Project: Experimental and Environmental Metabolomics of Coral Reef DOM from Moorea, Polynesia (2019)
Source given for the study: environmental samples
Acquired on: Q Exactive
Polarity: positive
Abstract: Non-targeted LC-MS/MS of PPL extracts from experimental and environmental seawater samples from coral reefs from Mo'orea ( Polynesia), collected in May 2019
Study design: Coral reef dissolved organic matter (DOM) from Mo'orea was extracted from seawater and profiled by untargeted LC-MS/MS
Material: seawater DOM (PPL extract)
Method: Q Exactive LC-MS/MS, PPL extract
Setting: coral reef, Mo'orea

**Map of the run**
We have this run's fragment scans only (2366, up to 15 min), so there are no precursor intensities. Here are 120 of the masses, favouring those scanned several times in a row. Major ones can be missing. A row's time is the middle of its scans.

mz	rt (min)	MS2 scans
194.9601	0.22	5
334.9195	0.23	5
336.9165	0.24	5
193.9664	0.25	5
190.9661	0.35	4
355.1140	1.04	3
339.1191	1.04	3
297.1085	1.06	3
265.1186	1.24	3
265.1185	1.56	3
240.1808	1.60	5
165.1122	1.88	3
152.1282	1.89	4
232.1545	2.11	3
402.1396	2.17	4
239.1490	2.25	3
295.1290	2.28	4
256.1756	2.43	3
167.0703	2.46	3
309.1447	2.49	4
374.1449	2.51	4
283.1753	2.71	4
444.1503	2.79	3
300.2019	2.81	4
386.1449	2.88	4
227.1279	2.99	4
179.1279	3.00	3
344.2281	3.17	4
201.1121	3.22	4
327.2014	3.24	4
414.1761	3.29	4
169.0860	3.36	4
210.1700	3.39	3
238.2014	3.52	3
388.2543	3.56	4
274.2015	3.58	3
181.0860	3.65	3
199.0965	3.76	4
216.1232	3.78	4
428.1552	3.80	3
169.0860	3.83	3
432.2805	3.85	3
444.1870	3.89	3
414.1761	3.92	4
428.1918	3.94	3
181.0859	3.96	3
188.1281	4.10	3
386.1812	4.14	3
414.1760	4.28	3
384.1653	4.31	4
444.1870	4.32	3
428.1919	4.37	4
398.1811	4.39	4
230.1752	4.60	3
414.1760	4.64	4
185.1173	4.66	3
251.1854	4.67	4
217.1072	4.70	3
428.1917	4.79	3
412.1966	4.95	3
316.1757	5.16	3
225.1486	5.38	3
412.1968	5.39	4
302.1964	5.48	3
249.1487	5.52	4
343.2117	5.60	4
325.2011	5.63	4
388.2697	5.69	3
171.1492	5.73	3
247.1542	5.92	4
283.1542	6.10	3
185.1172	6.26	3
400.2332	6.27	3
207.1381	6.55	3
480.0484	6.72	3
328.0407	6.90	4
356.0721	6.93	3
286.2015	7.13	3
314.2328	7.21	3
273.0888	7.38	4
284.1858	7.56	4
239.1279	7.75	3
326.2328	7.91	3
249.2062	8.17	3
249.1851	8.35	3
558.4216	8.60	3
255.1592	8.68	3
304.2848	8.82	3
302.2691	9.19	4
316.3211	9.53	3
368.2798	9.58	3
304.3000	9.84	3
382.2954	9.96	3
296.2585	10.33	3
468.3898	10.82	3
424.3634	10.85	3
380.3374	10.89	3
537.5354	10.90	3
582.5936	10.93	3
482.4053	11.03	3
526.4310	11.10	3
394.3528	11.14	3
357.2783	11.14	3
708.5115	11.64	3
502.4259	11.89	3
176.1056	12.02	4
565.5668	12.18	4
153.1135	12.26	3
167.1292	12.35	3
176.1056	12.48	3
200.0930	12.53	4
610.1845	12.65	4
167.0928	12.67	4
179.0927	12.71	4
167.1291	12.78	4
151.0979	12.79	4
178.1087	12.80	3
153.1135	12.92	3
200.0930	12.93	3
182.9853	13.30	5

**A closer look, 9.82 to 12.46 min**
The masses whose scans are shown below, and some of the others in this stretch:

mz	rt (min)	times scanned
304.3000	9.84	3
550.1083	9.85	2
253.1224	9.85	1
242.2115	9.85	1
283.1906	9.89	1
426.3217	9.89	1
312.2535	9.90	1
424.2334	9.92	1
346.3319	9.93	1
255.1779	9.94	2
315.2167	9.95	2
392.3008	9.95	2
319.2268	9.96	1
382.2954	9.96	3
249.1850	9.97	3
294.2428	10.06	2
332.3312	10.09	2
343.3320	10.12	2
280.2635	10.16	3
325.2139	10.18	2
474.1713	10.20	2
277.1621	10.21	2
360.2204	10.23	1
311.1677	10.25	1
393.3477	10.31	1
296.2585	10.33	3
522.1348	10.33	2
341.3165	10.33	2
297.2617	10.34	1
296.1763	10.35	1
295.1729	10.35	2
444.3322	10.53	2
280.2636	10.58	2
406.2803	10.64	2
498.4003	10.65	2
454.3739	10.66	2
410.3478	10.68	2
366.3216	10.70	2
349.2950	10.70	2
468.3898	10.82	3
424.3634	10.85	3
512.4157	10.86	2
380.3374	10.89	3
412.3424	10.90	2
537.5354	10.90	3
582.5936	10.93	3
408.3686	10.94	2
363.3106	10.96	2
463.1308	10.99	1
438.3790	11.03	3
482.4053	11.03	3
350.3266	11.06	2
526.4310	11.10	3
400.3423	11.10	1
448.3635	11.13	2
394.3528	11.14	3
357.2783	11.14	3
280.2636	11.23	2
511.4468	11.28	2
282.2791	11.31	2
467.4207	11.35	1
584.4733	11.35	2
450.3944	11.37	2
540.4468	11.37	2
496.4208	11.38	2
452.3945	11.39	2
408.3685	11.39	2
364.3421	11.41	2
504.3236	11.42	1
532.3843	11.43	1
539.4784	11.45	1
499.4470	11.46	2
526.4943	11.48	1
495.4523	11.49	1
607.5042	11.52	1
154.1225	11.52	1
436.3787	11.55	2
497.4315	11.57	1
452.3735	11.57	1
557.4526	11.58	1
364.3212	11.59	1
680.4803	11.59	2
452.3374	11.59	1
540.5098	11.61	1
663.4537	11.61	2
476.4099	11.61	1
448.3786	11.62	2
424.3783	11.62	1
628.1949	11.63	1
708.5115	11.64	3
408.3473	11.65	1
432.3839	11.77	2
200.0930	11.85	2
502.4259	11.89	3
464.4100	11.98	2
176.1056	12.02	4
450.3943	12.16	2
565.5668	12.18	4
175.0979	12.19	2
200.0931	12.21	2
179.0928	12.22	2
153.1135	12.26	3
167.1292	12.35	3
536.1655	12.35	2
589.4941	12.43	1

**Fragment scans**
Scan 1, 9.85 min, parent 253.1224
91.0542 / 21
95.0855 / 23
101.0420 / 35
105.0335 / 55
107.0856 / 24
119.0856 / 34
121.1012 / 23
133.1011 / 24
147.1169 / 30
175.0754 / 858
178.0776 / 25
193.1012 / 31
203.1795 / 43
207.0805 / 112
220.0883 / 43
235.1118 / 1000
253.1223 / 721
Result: C17H17O2+; most likely C17H16O2 as [M+H]+. No structure assigned.
Peak formulas, by exact mass:
m/z 105.0335 C7H5O+
m/z 175.0754 C11H11O2+ (C6H6 lost)
m/z 207.0805 C15H11O+ (C2H6O lost)
m/z 235.1118 C17H15O+ (H2O lost)
m/z 253.1223 precursor

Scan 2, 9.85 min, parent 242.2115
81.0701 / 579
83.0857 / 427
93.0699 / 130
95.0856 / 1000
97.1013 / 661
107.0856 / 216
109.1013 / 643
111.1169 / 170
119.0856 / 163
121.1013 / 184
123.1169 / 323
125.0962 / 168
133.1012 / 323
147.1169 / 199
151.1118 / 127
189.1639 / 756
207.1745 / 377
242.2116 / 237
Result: The ion is C14H28NO2+.
Peak formulas, by exact mass:
m/z 81.0701 C6H9+
m/z 83.0857 C6H11+
m/z 93.0699 C7H9+
m/z 95.0856 C7H11+
m/z 97.1013 C7H13+
m/z 107.0856 C8H11+
m/z 109.1013 C8H13+
m/z 111.1169 C8H15+
m/z 119.0856 C9H11+
m/z 121.1013 C9H13+
m/z 123.1169 C9H15+
m/z 125.0962 C8H13O+
m/z 133.1012 C10H13+
m/z 147.1169 C11H15+
m/z 189.1639 C14H21+ (2 H2O + NH3 lost)
m/z 207.1745 C14H23O+ (H2O + NH3 lost)
m/z 242.2116 precursor

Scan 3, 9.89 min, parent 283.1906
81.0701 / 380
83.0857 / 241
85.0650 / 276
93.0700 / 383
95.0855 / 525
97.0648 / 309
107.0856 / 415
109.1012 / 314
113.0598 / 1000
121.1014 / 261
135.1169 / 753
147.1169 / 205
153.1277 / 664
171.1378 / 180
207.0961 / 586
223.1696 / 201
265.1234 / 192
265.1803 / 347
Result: The ion is C16H27O4+.
Peak formulas, by exact mass:
m/z 81.0701 C6H9+
m/z 83.0857 C6H11+
m/z 85.0650 C5H9O+
m/z 93.0700 C7H9+
m/z 95.0855 C7H11+
m/z 97.0648 C6H9O+
m/z 107.0856 C8H11+
m/z 109.1012 C8H13+
m/z 113.0598 C6H9O2+
m/z 121.1014 C9H13+
m/z 135.1169 C10H15+
m/z 147.1169 C11H15+
m/z 153.1277 C10H17O+
m/z 171.1378 C10H19O2+
m/z 223.1696 C14H23O2+ (C2H4O2 lost)
m/z 265.1803 C16H25O3+ (H2O lost)

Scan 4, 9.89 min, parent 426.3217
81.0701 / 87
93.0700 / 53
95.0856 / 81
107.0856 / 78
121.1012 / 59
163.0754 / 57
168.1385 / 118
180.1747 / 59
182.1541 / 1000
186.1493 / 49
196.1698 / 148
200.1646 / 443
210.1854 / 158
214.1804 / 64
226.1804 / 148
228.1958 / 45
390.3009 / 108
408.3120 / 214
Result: The ion is C24H44NO5+.
Peak formulas, by exact mass:
m/z 81.0701 C6H9+
m/z 93.0700 C7H9+
m/z 95.0856 C7H11+
m/z 107.0856 C8H11+
m/z 121.1012 C9H13+
m/z 163.0754 C10H11O2+
m/z 168.1385 C10H18NO+
m/z 180.1747 C12H22N+
m/z 182.1541 C11H20NO+
m/z 186.1493 C10H20NO2+
m/z 196.1698 C12H22NO+
m/z 200.1646 C11H22NO2+
m/z 210.1854 C13H24NO+
m/z 214.1804 C12H24NO2+
m/z 226.1804 C13H24NO2+
m/z 228.1958 C13H26NO2+
m/z 390.3009 C24H40NO3+ (2 H2O lost)
m/z 408.3120 C24H42NO4+ (H2O lost)

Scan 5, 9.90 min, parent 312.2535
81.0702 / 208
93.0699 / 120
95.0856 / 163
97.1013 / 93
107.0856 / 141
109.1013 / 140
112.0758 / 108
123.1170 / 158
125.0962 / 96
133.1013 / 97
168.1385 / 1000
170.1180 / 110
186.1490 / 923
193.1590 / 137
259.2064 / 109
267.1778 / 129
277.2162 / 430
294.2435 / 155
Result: The ion is C18H34NO3+.
Peak formulas, by exact mass:
m/z 81.0702 C6H9+
m/z 93.0699 C7H9+
m/z 95.0856 C7H11+
m/z 97.1013 C7H13+
m/z 107.0856 C8H11+
m/z 109.1013 C8H13+
m/z 123.1170 C9H15+
m/z 125.0962 C8H13O+
m/z 133.1013 C10H13+
m/z 168.1385 C10H18NO+
m/z 170.1180 C9H16NO2+
m/z 186.1490 C10H20NO2+
m/z 193.1590 C13H21O+
m/z 259.2064 C18H27O+ (2 H2O + NH3 lost)
m/z 277.2162 C18H29O2+ (H2O + NH3 lost)
m/z 294.2435 C18H32NO2+ (H2O lost)

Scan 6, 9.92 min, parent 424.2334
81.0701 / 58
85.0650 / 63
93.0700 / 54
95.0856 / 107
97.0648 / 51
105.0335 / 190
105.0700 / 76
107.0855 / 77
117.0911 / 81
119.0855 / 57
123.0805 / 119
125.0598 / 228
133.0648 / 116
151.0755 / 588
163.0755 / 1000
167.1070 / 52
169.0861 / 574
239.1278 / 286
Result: C22H34NO7+; most likely C22H30O7 as [M+NH4]+. No structure assigned.
Peak formulas, by exact mass:
m/z 81.0701 C6H9+
m/z 85.0650 C5H9O+
m/z 93.0700 C7H9+
m/z 95.0856 C7H11+
m/z 97.0648 C6H9O+
m/z 105.0335 C7H5O+
m/z 105.0700 C8H9+
m/z 107.0855 C8H11+
m/z 117.0911 C6H13O2+
m/z 119.0855 C9H11+
m/z 123.0805 C8H11O+
m/z 125.0598 C7H9O2+
m/z 133.0648 C9H9O+
m/z 151.0755 C9H11O2+
m/z 163.0755 C10H11O2+
m/z 167.1070 C10H15O2+
m/z 169.0861 C9H13O3+
m/z 239.1278 C13H19O4+

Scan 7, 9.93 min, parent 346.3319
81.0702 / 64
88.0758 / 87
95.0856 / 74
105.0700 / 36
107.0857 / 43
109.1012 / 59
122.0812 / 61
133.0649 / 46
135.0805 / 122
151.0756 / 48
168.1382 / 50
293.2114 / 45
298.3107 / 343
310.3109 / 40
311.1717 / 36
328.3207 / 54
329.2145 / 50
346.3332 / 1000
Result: Best ion formula, uncertain: C20H44NO3+.
Peak formulas, by exact mass:
m/z 81.0702 C6H9+
m/z 88.0758 C4H10NO+
m/z 95.0856 C7H11+
m/z 105.0700 C8H9+
m/z 107.0857 C8H11+
m/z 109.1012 C8H13+
m/z 122.0812 C4H12NO3+
m/z 168.1382 C10H18NO+
m/z 298.3107 C19H40NO+ (CH4O2 lost)
m/z 310.3109 C20H40NO+ (2 H2O lost)
m/z 328.3207 C20H42NO2+ (H2O lost)
m/z 346.3332 precursor

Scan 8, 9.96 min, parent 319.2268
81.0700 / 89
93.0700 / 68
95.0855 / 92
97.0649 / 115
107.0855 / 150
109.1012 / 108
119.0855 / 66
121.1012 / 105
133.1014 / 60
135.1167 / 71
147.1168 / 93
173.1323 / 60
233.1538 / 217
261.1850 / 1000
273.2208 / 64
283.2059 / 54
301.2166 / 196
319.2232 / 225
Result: The ion is C20H31O3+.
Peak formulas, by exact mass:
m/z 81.0700 C6H9+
m/z 93.0700 C7H9+
m/z 95.0855 C7H11+
m/z 97.0649 C6H9O+
m/z 107.0855 C8H11+
m/z 109.1012 C8H13+
m/z 119.0855 C9H11+
m/z 121.1012 C9H13+
m/z 133.1014 C10H13+
m/z 135.1167 C10H15+
m/z 147.1168 C11H15+
m/z 173.1323 C13H17+
m/z 233.1538 C15H21O2+ (C5H10O lost)
m/z 261.1850 C17H25O2+ (C3H6O lost)
m/z 273.2208 C19H29O+ (CH2O2 lost)
m/z 283.2059 C20H27O+ (2 H2O lost)
m/z 301.2166 C20H29O2+ (H2O lost)

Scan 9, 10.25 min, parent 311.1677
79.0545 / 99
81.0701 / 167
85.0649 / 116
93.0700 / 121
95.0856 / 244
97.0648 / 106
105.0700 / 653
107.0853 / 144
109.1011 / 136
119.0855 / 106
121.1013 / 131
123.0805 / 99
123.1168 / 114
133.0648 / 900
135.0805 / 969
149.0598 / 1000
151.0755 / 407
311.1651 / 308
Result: Formula only (level 4): ion C17H27O3S+; adduct uncertain.
Peak formulas, by exact mass:
m/z 79.0545 C6H7+
m/z 81.0701 C6H9+
m/z 85.0649 C5H9O+
m/z 93.0700 C7H9+
m/z 95.0856 C7H11+
m/z 97.0648 C6H9O+
m/z 105.0700 C8H9+
m/z 107.0853 C8H11+
m/z 109.1011 C8H13+
m/z 119.0855 C9H11+
m/z 121.1013 C9H13+
m/z 123.0805 C8H11O+
m/z 123.1168 C9H15+
m/z 133.0648 C9H9O+
m/z 135.0805 C9H11O+
m/z 149.0598 C9H9O2+
m/z 151.0755 C9H11O2+
m/z 311.1651 precursor

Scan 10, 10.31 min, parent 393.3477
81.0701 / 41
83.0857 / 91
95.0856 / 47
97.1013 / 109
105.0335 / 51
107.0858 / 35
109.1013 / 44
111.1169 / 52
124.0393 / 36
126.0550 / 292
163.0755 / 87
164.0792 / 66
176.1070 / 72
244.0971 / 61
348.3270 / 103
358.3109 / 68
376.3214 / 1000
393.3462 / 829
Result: The ion is C24H45N2O2+.
Peak formulas, by exact mass:
m/z 81.0701 C6H9+
m/z 83.0857 C6H11+
m/z 95.0856 C7H11+
m/z 97.1013 C7H13+
m/z 105.0335 C7H5O+
m/z 109.1013 C8H13+
m/z 111.1169 C8H15+
m/z 126.0550 C6H8NO2+
m/z 163.0755 C10H11O2+
m/z 176.1070 C11H14NO+
m/z 348.3270 C23H42NO+ (CH3NO lost)
m/z 358.3109 C24H40NO+ (H2O + NH3 lost)
m/z 376.3214 C24H42NO2+ (NH3 lost)
m/z 393.3462 precursor

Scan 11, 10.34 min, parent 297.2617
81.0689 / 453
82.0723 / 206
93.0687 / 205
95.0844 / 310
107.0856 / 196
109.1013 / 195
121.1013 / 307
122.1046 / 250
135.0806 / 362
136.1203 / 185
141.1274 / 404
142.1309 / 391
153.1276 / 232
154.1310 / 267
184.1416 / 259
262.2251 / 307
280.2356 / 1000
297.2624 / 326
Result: The ion is C18H34NO2+. What was isolated is the M+1 isotope of that ion.

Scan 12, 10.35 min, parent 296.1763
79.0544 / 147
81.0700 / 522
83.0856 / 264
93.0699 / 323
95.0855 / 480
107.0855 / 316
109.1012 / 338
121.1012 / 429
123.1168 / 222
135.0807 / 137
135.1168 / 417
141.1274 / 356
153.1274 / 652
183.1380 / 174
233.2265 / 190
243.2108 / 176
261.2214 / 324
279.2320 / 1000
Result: Best ion formula, uncertain: C17H27O2S+. What was isolated is the M+1 isotope of that ion.

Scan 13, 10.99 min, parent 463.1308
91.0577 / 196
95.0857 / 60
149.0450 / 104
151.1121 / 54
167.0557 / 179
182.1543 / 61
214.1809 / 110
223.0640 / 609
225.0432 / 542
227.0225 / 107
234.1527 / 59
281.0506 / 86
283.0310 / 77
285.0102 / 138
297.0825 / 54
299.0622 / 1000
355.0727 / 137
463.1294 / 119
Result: Reads as siloxane background ion.

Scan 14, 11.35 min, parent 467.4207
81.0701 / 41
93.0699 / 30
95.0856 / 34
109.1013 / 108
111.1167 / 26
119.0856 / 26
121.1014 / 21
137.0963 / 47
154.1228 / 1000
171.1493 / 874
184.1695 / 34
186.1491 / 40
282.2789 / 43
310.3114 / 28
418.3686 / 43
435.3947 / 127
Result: Best ion formula, uncertain: C28H55N2O3+.
Peak formulas, by exact mass:
m/z 81.0701 C6H9+
m/z 109.1013 C8H13+
m/z 137.0963 C9H13O+
m/z 154.1228 C9H16NO+
m/z 171.1493 C9H19N2O+
m/z 186.1491 C10H20NO2+
m/z 282.2789 C18H36NO+
m/z 418.3686 C27H48NO2+
m/z 435.3947 C27H51N2O2+ (CH4O lost)

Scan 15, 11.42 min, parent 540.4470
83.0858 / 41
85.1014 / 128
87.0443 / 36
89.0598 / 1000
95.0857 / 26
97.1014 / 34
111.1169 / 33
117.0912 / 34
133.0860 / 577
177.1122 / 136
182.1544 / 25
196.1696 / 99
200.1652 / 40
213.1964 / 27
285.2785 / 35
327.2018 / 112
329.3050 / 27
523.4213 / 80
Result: [M+NH4]+ of C28H58O8; a weak lead is CCCCCCCCCCCCCCOCCOCCOCCOCCOCCOCCOCCO or something close to it. Class: Organooxygen compounds.
Possible structures for C28H58O8 [M+NH4]+ (probability):
CCCCCCCCCCCCCCOCCOCCOCCOCCOCCOCCOCCO 0.37
other 0.63
Peak formulas, by exact mass:
m/z 83.0858 C6H11+
m/z 85.1014 C6H13+
m/z 196.1696 C12H22NO+
m/z 327.2018 C14H31O8+
m/z 523.4213 C28H59O8+ (NH3 lost)

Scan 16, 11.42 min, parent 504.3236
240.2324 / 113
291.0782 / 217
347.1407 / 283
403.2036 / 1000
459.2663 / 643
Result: Losses from the precursor: C2H7N to 459.2663. Tentative formulas, best first: C29H47NO4P+ 0.42. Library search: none.

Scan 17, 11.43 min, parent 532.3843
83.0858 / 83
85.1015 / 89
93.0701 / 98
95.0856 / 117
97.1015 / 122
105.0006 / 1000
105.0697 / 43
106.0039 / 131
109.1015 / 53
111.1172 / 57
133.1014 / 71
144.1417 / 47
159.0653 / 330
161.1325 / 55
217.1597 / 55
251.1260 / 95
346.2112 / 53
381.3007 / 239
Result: Fragments with one fitting formula: 161.1325 C12H17+, 159.0653 C7H11O4+, 133.1014 C10H13+, 111.1172 C8H15+, 109.1015 C8H13+, 97.1015 C7H13+, 95.0856 C7H11+, 93.0701 C7H9+, 85.1015 C6H13+, 83.0858 C6H11+. Formula: undetermined. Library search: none.

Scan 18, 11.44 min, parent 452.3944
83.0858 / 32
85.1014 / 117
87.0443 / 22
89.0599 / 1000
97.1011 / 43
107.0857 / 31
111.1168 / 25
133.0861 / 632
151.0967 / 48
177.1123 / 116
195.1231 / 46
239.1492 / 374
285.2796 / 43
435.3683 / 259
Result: [M+NH4]+ of C24H50O6; a weak lead is CCCCCCCCCCCCCCOCCOCCOCCOCCOCCO or something close to it.
Possible structures for C24H50O6 [M+NH4]+ (probability):
CCCCCCCCCCCCCCOCCOCCOCCOCCOCCO 0.22
other 0.78
Peak formulas, by exact mass:
m/z 85.1014 C6H13+
m/z 97.1011 C7H13+
m/z 151.0967 C6H15O4+
m/z 195.1231 C8H19O5+
m/z 239.1492 C10H23O6+
m/z 435.3683 C24H51O6+ (NH3 lost)

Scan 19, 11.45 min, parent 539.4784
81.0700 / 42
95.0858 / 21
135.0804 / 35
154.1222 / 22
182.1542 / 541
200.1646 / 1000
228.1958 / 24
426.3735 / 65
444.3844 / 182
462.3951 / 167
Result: The ion is C32H63N2O4+.
Peak formulas, by exact mass:
m/z 81.0700 C6H9+
m/z 182.1542 C11H20NO+
m/z 200.1646 C11H22NO2+
m/z 426.3735 C29H48NO+
m/z 444.3844 C29H50NO2+
m/z 462.3951 C29H52NO3+

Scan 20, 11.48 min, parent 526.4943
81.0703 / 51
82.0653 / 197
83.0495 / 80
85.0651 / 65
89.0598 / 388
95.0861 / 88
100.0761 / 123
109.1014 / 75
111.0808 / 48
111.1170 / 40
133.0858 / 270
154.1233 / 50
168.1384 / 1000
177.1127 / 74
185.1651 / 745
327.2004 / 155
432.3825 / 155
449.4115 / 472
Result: Fragments with one fitting formula: 168.1384 C10H18NO+, 133.0858 C6H13O3+, 109.1014 C8H13+, 100.0761 C5H10NO+, 95.0861 C7H11+, 89.0598 C4H9O2+, 85.0651 C5H9O+, 83.0495 C5H7O+, 82.0653 C5H8N+, 81.0703 C6H9+. Formula: undetermined. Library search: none.

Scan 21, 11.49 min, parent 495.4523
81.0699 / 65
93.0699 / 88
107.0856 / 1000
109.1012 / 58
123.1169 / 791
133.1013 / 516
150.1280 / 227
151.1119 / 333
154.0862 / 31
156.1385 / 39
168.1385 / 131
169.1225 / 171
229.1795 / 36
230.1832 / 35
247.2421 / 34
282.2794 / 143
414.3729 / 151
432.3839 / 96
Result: Best ion formula, uncertain: C30H59N2O3+. Another ion of the same compound would help confirm this.
Peak formulas, by exact mass:
m/z 81.0699 C6H9+
m/z 93.0699 C7H9+
m/z 107.0856 C8H11+
m/z 109.1012 C8H13+
m/z 123.1169 C9H15+
m/z 133.1013 C10H13+
m/z 150.1280 C10H16N+
m/z 151.1119 C10H15O+
m/z 168.1385 C10H18NO+
m/z 169.1225 C10H17O2+
m/z 282.2794 C18H36NO+
m/z 414.3729 C28H48NO+
m/z 432.3839 C28H50NO2+

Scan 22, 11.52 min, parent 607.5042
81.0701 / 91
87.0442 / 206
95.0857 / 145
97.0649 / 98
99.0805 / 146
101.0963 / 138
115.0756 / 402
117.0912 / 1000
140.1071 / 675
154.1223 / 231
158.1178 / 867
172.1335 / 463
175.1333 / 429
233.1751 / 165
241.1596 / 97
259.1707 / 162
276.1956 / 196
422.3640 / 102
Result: Best ion formula, uncertain: C36H67N2O5+. A better scan would help confirm this.
Peak formulas, by exact mass:
m/z 81.0701 C6H9+
m/z 87.0442 C4H7O2+
m/z 95.0857 C7H11+
m/z 97.0649 C6H9O+
m/z 99.0805 C6H11O+
m/z 101.0963 C6H13O+
m/z 115.0756 C6H11O2+
m/z 117.0912 C6H13O2+
m/z 140.1071 C8H14NO+
m/z 154.1223 C9H16NO+
m/z 158.1178 C8H16NO2+
m/z 172.1335 C9H18NO2+
m/z 175.1333 C9H19O3+
m/z 233.1751 C12H25O4+
m/z 241.1596 C17H21O+
m/z 276.1956 C17H26NO2+
m/z 422.3640 C26H48NO3+

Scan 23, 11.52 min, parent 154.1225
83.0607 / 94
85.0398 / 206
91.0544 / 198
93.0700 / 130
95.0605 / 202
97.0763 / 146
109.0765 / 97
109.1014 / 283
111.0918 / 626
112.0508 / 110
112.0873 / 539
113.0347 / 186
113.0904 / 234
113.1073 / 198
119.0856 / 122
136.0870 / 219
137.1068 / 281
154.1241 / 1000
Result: The ion is C9H16NO+.

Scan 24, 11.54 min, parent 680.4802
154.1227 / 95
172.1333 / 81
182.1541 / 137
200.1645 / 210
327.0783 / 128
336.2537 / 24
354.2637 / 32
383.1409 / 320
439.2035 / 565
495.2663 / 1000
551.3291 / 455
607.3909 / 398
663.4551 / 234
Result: Likely Tris(2,4-di-tert-butylphenyl)phosphate, CC(C)(C)c1ccc(OP(=O)(Oc2ccc(C(C)(C)C)cc2C(C)(C)C)Oc2ccc(C(C)(C)C)cc2C(C)(C)C)c(C(C)(C)C)c1 (C42H63O4P, [M+NH4]+).
Possible structures for C42H63O4P [M+NH4]+ (probability):
Tris(2,4-di-tert-butylphenyl)phosphate, CC(C)(C)c1ccc(OP(=O)(Oc2ccc(C(C)(C)C)cc2C(C)(C)C)Oc2ccc(C(C)(C)C)cc2C(C)(C)C)c(C(C)(C)C)c1 0.82
other 0.18
Peak formulas, by exact mass:
m/z 154.1227 C9H16NO+
m/z 182.1541 C11H20NO+
m/z 327.0783 C18H16O4P+
m/z 383.1409 C22H24O4P+
m/z 439.2035 C26H32O4P+
m/z 495.2663 C30H40O4P+
m/z 551.3291 C34H48O4P+
m/z 607.3909 C38H56O4P+ (C4H11N lost)
m/z 663.4551 C42H64O4P+ (NH3 lost)

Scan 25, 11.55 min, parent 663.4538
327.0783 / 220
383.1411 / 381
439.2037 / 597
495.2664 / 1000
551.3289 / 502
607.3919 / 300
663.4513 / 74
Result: Comes out with scan 24, and together they fit one molecule, C42H63O4P, as [M+NH4]+ there and [M+H]+ here. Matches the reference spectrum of Tris(2,4-di-tert-butylphenyl)phosphate. Formula C42H63O4P, ion [M+H]+, structure CC(C)(C)c1cc(C(C)(C)C)ccc1OP(=O)(Oc1ccc(C(C)(C)C)cc1C(C)(C)C)Oc1ccc(C(C)(C)C)cc1C(C)(C)C.
Peak formulas, by exact mass:
m/z 383.1411 C22H24O4P+
m/z 439.2037 C26H32O4P+
m/z 495.2664 C30H40O4P+
m/z 551.3289 C34H48O4P+
m/z 607.3919 C38H56O4P+ (C4H8 lost)
m/z 663.4513 precursor

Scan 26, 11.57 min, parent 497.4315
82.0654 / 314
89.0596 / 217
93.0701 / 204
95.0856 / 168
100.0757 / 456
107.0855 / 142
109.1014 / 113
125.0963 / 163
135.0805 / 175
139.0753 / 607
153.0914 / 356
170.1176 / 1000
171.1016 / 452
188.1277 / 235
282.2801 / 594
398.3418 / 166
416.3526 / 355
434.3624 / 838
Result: Tentative formulas, best first: C29H57N2O4+ 0.85. Assuming C29H57N2O4+: assigned ions: 434.3624 C27H48NO3+, 416.3526 C27H46NO2+, 398.3418 C27H44NO+, 282.2801 C18H36NO+, 188.1277 C9H18NO3+, 171.1016 C9H15O3+, 170.1176 C9H16NO2+, 153.0914 C9H13O2+, 139.0753 C8H11O2+, 135.0805 C9H11O+, 125.0963 C8H13O+, 109.1014 C8H13+, 107.0855 C8H11+, 100.0757 C5H10NO+, 95.0856 C7H11+, 93.0701 C7H9+, 82.0654 C5H8N+. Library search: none.

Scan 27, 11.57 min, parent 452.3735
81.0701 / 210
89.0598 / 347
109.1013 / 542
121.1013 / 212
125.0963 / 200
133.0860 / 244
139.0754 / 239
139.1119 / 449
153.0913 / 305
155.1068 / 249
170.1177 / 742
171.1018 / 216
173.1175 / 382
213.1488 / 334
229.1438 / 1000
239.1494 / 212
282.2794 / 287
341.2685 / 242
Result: The ion is C27H50NO4+.
Peak formulas, by exact mass:
m/z 81.0701 C6H9+
m/z 109.1013 C8H13+
m/z 121.1013 C9H13+
m/z 125.0963 C8H13O+
m/z 139.0754 C8H11O2+
m/z 139.1119 C9H15O+
m/z 153.0913 C9H13O2+
m/z 155.1068 C9H15O2+
m/z 170.1177 C9H16NO2+
m/z 171.1018 C9H15O3+
m/z 173.1175 C9H17O3+
m/z 213.1488 C12H21O3+
m/z 229.1438 C12H21O4+
m/z 282.2794 C18H36NO+
m/z 341.2685 C20H37O4+

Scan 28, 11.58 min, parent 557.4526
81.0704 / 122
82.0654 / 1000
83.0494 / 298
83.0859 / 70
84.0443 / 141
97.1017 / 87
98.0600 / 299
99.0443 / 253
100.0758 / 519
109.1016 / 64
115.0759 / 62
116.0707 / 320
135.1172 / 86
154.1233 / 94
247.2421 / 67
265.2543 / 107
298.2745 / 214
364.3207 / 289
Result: Best ion formula, uncertain: C31H61N2O6+.
Peak formulas, by exact mass:
m/z 81.0704 C6H9+
m/z 82.0654 C5H8N+
m/z 83.0494 C5H7O+
m/z 83.0859 C6H11+
m/z 84.0443 C4H6NO+
m/z 97.1017 C7H13+
m/z 98.0600 C5H8NO+
m/z 99.0443 C5H7O2+
m/z 100.0758 C5H10NO+
m/z 109.1016 C8H13+
m/z 115.0759 C6H11O2+
m/z 116.0707 C5H10NO2+
m/z 135.1172 C10H15+
m/z 154.1233 C9H16NO+
m/z 247.2421 C18H31+
m/z 298.2745 C18H36NO2+
m/z 364.3207 C23H42NO2+

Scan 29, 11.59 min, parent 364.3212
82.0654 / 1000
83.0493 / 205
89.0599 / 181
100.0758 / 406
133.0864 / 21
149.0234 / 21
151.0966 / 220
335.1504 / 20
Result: The ion is C23H42NO2+.
Peak formulas, by exact mass:
m/z 82.0654 C5H8N+
m/z 83.0493 C5H7O+
m/z 100.0758 C5H10NO+

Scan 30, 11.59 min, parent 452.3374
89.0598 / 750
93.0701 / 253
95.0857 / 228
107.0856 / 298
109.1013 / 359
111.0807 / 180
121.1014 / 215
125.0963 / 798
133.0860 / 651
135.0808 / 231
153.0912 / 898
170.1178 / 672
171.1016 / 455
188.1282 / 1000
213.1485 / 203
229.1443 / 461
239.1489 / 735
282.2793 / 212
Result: Best ion formula, uncertain: C26H46NO5+. This spectrum alone may not be enough to confirm it.
Peak formulas, by exact mass:
m/z 93.0701 C7H9+
m/z 95.0857 C7H11+
m/z 107.0856 C8H11+
m/z 109.1013 C8H13+
m/z 111.0807 C7H11O+
m/z 121.1014 C9H13+
m/z 125.0963 C8H13O+
m/z 135.0808 C9H11O+
m/z 153.0912 C9H13O2+
m/z 170.1178 C9H16NO2+
m/z 171.1016 C9H15O3+
m/z 188.1282 C9H18NO3+
m/z 213.1485 C12H21O3+
m/z 229.1443 C12H21O4+
m/z 282.2793 C18H36NO+

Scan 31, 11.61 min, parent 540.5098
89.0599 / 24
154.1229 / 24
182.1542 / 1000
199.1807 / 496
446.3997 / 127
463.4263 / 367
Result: Tentative formulas, best first: C32H66N3O3+ 0.52. Top candidate: [M+H]+ of C32H65N3O3. Assuming C32H66N3O3+: assigned product ions: 463.4263 C29H55N2O2+, 199.1807 C11H23N2O+, 182.1542 C11H20NO+. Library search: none.

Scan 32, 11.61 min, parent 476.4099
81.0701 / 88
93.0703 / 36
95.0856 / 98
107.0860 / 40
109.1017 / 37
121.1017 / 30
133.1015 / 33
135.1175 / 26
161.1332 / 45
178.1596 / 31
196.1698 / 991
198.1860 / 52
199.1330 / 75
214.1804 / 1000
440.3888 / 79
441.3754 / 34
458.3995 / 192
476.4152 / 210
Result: Probably Cer 30:4;O2, C30H53NO3, as [M+H]+.
Peak formulas, by exact mass:
m/z 81.0701 C6H9+
m/z 95.0856 C7H11+
m/z 161.1332 C12H17+
m/z 196.1698 C12H22NO+
m/z 198.1860 C12H24NO+
m/z 199.1330 C11H19O3+
m/z 214.1804 C12H24NO2+
m/z 440.3888 C30H50NO+ (2 H2O lost)
m/z 458.3995 C30H52NO2+ (H2O lost)
m/z 476.4152 precursor

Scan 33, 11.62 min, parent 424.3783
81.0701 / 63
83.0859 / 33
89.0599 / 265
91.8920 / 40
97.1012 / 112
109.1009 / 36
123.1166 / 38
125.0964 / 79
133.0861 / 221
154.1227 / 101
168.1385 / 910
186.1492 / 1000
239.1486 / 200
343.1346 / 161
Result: The ion is C26H50NO3+.
Peak formulas, by exact mass:
m/z 81.0701 C6H9+
m/z 97.1012 C7H13+
m/z 125.0964 C8H13O+
m/z 154.1227 C9H16NO+
m/z 168.1385 C10H18NO+
m/z 186.1492 C10H20NO2+

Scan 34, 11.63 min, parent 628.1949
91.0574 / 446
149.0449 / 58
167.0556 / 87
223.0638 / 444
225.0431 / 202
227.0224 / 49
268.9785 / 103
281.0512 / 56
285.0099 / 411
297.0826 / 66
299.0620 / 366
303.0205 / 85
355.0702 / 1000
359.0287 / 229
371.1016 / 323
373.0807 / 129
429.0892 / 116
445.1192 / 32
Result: Reads as siloxane background ion.

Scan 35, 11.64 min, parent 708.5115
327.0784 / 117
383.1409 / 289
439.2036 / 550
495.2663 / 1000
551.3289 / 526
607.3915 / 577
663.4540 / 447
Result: Reads as siloxane background ion. A better scan would help confirm this.

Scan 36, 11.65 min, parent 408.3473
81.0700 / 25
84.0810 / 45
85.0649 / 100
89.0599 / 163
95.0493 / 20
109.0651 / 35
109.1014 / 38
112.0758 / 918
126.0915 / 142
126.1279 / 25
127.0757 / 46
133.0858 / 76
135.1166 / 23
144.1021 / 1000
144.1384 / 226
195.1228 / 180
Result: The ion is C25H46NO3+.
Peak formulas, by exact mass:
m/z 84.0810 C5H10N+
m/z 85.0649 C5H9O+
m/z 112.0758 C6H10NO+
m/z 126.0915 C7H12NO+
m/z 127.0757 C7H11O2+
m/z 144.1021 C7H14NO2+
m/z 144.1384 C8H18NO+

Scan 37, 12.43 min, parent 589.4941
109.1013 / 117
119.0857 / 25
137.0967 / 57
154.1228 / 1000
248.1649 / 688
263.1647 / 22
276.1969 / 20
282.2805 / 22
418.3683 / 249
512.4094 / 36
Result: Best ion formula, uncertain: C36H65N2O4+. Another ion of the same compound would help confirm this.
Peak formulas, by exact mass:
m/z 109.1013 C8H13+
m/z 137.0967 C9H13O+
m/z 154.1228 C9H16NO+
m/z 248.1649 C15H22NO2+
m/z 418.3683 C27H48NO2+

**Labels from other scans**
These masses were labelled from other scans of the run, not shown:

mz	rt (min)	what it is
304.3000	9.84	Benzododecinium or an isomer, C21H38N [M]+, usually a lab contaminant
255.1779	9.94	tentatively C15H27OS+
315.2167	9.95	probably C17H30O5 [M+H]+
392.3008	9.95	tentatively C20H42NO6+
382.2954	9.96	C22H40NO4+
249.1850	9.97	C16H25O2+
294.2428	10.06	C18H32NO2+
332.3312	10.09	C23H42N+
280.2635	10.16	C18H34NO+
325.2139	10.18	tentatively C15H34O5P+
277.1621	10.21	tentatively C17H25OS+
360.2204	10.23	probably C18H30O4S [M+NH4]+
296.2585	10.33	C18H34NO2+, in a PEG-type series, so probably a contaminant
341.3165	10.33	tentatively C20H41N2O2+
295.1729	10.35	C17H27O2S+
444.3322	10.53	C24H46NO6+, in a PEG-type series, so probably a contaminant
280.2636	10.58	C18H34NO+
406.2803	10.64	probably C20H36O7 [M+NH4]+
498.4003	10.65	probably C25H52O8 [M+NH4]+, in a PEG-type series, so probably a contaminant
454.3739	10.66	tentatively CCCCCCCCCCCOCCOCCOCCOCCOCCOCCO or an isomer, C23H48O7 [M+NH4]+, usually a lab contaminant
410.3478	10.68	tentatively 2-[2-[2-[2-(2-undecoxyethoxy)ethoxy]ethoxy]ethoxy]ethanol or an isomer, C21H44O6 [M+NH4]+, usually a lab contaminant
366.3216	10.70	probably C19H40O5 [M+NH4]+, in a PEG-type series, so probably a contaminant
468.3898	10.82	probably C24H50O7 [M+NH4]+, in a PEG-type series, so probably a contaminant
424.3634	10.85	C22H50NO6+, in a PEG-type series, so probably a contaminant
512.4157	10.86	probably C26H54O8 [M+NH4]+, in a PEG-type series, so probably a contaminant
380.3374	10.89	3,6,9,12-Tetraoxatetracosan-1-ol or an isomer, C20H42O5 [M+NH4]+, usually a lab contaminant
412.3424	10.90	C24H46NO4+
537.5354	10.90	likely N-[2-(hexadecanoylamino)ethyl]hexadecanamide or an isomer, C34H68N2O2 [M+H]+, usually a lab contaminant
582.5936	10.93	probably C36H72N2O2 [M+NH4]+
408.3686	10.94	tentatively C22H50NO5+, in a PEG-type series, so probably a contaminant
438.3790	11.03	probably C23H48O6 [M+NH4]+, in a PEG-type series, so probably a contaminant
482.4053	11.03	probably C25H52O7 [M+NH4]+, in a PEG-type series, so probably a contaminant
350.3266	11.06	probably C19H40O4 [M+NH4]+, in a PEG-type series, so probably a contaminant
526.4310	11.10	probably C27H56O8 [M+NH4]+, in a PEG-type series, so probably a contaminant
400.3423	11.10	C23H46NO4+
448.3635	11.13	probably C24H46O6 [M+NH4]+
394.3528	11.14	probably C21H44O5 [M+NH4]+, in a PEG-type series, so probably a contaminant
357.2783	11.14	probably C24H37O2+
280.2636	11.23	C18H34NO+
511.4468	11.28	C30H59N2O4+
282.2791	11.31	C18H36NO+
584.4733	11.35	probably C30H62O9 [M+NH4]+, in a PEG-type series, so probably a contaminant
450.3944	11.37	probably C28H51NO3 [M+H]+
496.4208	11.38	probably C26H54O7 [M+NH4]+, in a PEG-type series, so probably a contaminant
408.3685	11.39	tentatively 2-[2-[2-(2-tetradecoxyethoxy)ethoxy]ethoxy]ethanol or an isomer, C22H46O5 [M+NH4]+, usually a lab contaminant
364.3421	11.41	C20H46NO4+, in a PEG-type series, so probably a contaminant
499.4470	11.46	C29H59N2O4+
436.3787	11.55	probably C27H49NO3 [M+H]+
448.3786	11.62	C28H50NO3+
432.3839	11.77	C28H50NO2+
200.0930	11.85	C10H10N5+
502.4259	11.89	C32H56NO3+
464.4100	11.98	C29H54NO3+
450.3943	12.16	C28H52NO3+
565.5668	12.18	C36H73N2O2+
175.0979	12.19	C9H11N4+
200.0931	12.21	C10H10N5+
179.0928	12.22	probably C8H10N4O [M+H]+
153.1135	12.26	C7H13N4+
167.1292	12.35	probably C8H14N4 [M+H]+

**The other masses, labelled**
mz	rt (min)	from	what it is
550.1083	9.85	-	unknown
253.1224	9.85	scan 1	probably C17H16O2 [M+H]+
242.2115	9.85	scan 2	C14H28NO2+
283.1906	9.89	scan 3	C16H27O4+
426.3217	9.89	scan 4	C24H44NO5+
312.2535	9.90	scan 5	C18H34NO3+
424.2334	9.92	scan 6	probably C22H30O7 [M+NH4]+
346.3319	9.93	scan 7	tentatively C20H44NO3+
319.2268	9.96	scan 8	C20H31O3+
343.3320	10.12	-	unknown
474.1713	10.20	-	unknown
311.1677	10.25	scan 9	C17H27O3S+
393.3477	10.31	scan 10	C24H45N2O2+
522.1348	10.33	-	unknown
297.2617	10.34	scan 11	perhaps an isotope peak of C18H34NO2+
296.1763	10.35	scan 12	perhaps an isotope peak of C17H27O2S+
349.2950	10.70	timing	probably [M+H]+ of the molecule that gives 366.3216 (C19H40O5), in a PEG-type series, so probably a contaminant
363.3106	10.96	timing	probably [M+H]+ of the molecule that gives 380.3374 (3,6,9,12-Tetraoxatetracosan-1-ol or an isomer), usually a lab contaminant
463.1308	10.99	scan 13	probably a siloxane background ion
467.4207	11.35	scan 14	tentatively C28H55N2O3+
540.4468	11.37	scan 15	tentatively CCCCCCCCCCCCCCOCCOCCOCCOCCOCCOCCOCCO or an isomer, C28H58O8 [M+NH4]+, usually a lab contaminant
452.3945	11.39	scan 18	tentatively CCCCCCCCCCCCCCOCCOCCOCCOCCOCCO or an isomer, C24H50O6 [M+NH4]+, usually a lab contaminant
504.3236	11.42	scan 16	unknown
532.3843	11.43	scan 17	unknown
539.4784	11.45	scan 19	C32H63N2O4+
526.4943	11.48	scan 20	unknown
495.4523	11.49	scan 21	tentatively C30H59N2O3+
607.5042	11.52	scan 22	tentatively C36H67N2O5+
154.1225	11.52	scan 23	probably C9H16NO+
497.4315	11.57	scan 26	unknown
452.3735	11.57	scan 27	C27H50NO4+
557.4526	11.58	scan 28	tentatively C31H61N2O6+
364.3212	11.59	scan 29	C23H42NO2+
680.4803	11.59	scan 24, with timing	probably [M+NH4]+ of the molecule that gives 663.4537 (putatively Tris(2,4-di-tert-butylphenyl)phosphate), usually a lab contaminant
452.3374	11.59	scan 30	tentatively C26H46NO5+
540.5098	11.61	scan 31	unknown
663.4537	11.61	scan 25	putatively Tris(2,4-di-tert-butylphenyl)phosphate, C42H63O4P [M+H]+, usually a lab contaminant
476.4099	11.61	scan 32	likely Cer 30:4;O2, C30H53NO3 [M+H]+
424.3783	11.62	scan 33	C26H50NO3+
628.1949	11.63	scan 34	probably a siloxane background ion
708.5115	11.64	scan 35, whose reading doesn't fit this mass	unknown
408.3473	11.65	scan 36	C25H46NO3+
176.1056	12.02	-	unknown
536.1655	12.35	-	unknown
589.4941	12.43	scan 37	tentatively C36H65N2O4+

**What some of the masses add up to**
- At 10.70 min, 2 masses probably come from one molecule, C19H40O5, in a PEG-type series, so probably a contaminant: 366.3216 [M+NH4]+ and 349.2950 [M+H]+.
- At 10.89 min, 2 masses probably come from one molecule, 3,6,9,12-Tetraoxatetracosan-1-ol or an isomer (C20H42O5), usually a lab contaminant: 380.3374 [M+NH4]+ and 363.3106 [M+H]+.
- At 11.61 min, 2 masses probably come from one molecule, putatively Tris(2,4-di-tert-butylphenyl)phosphate (C42H63O4P), usually a lab contaminant: 663.4537 [M+H]+ and 680.4803 [M+NH4]+.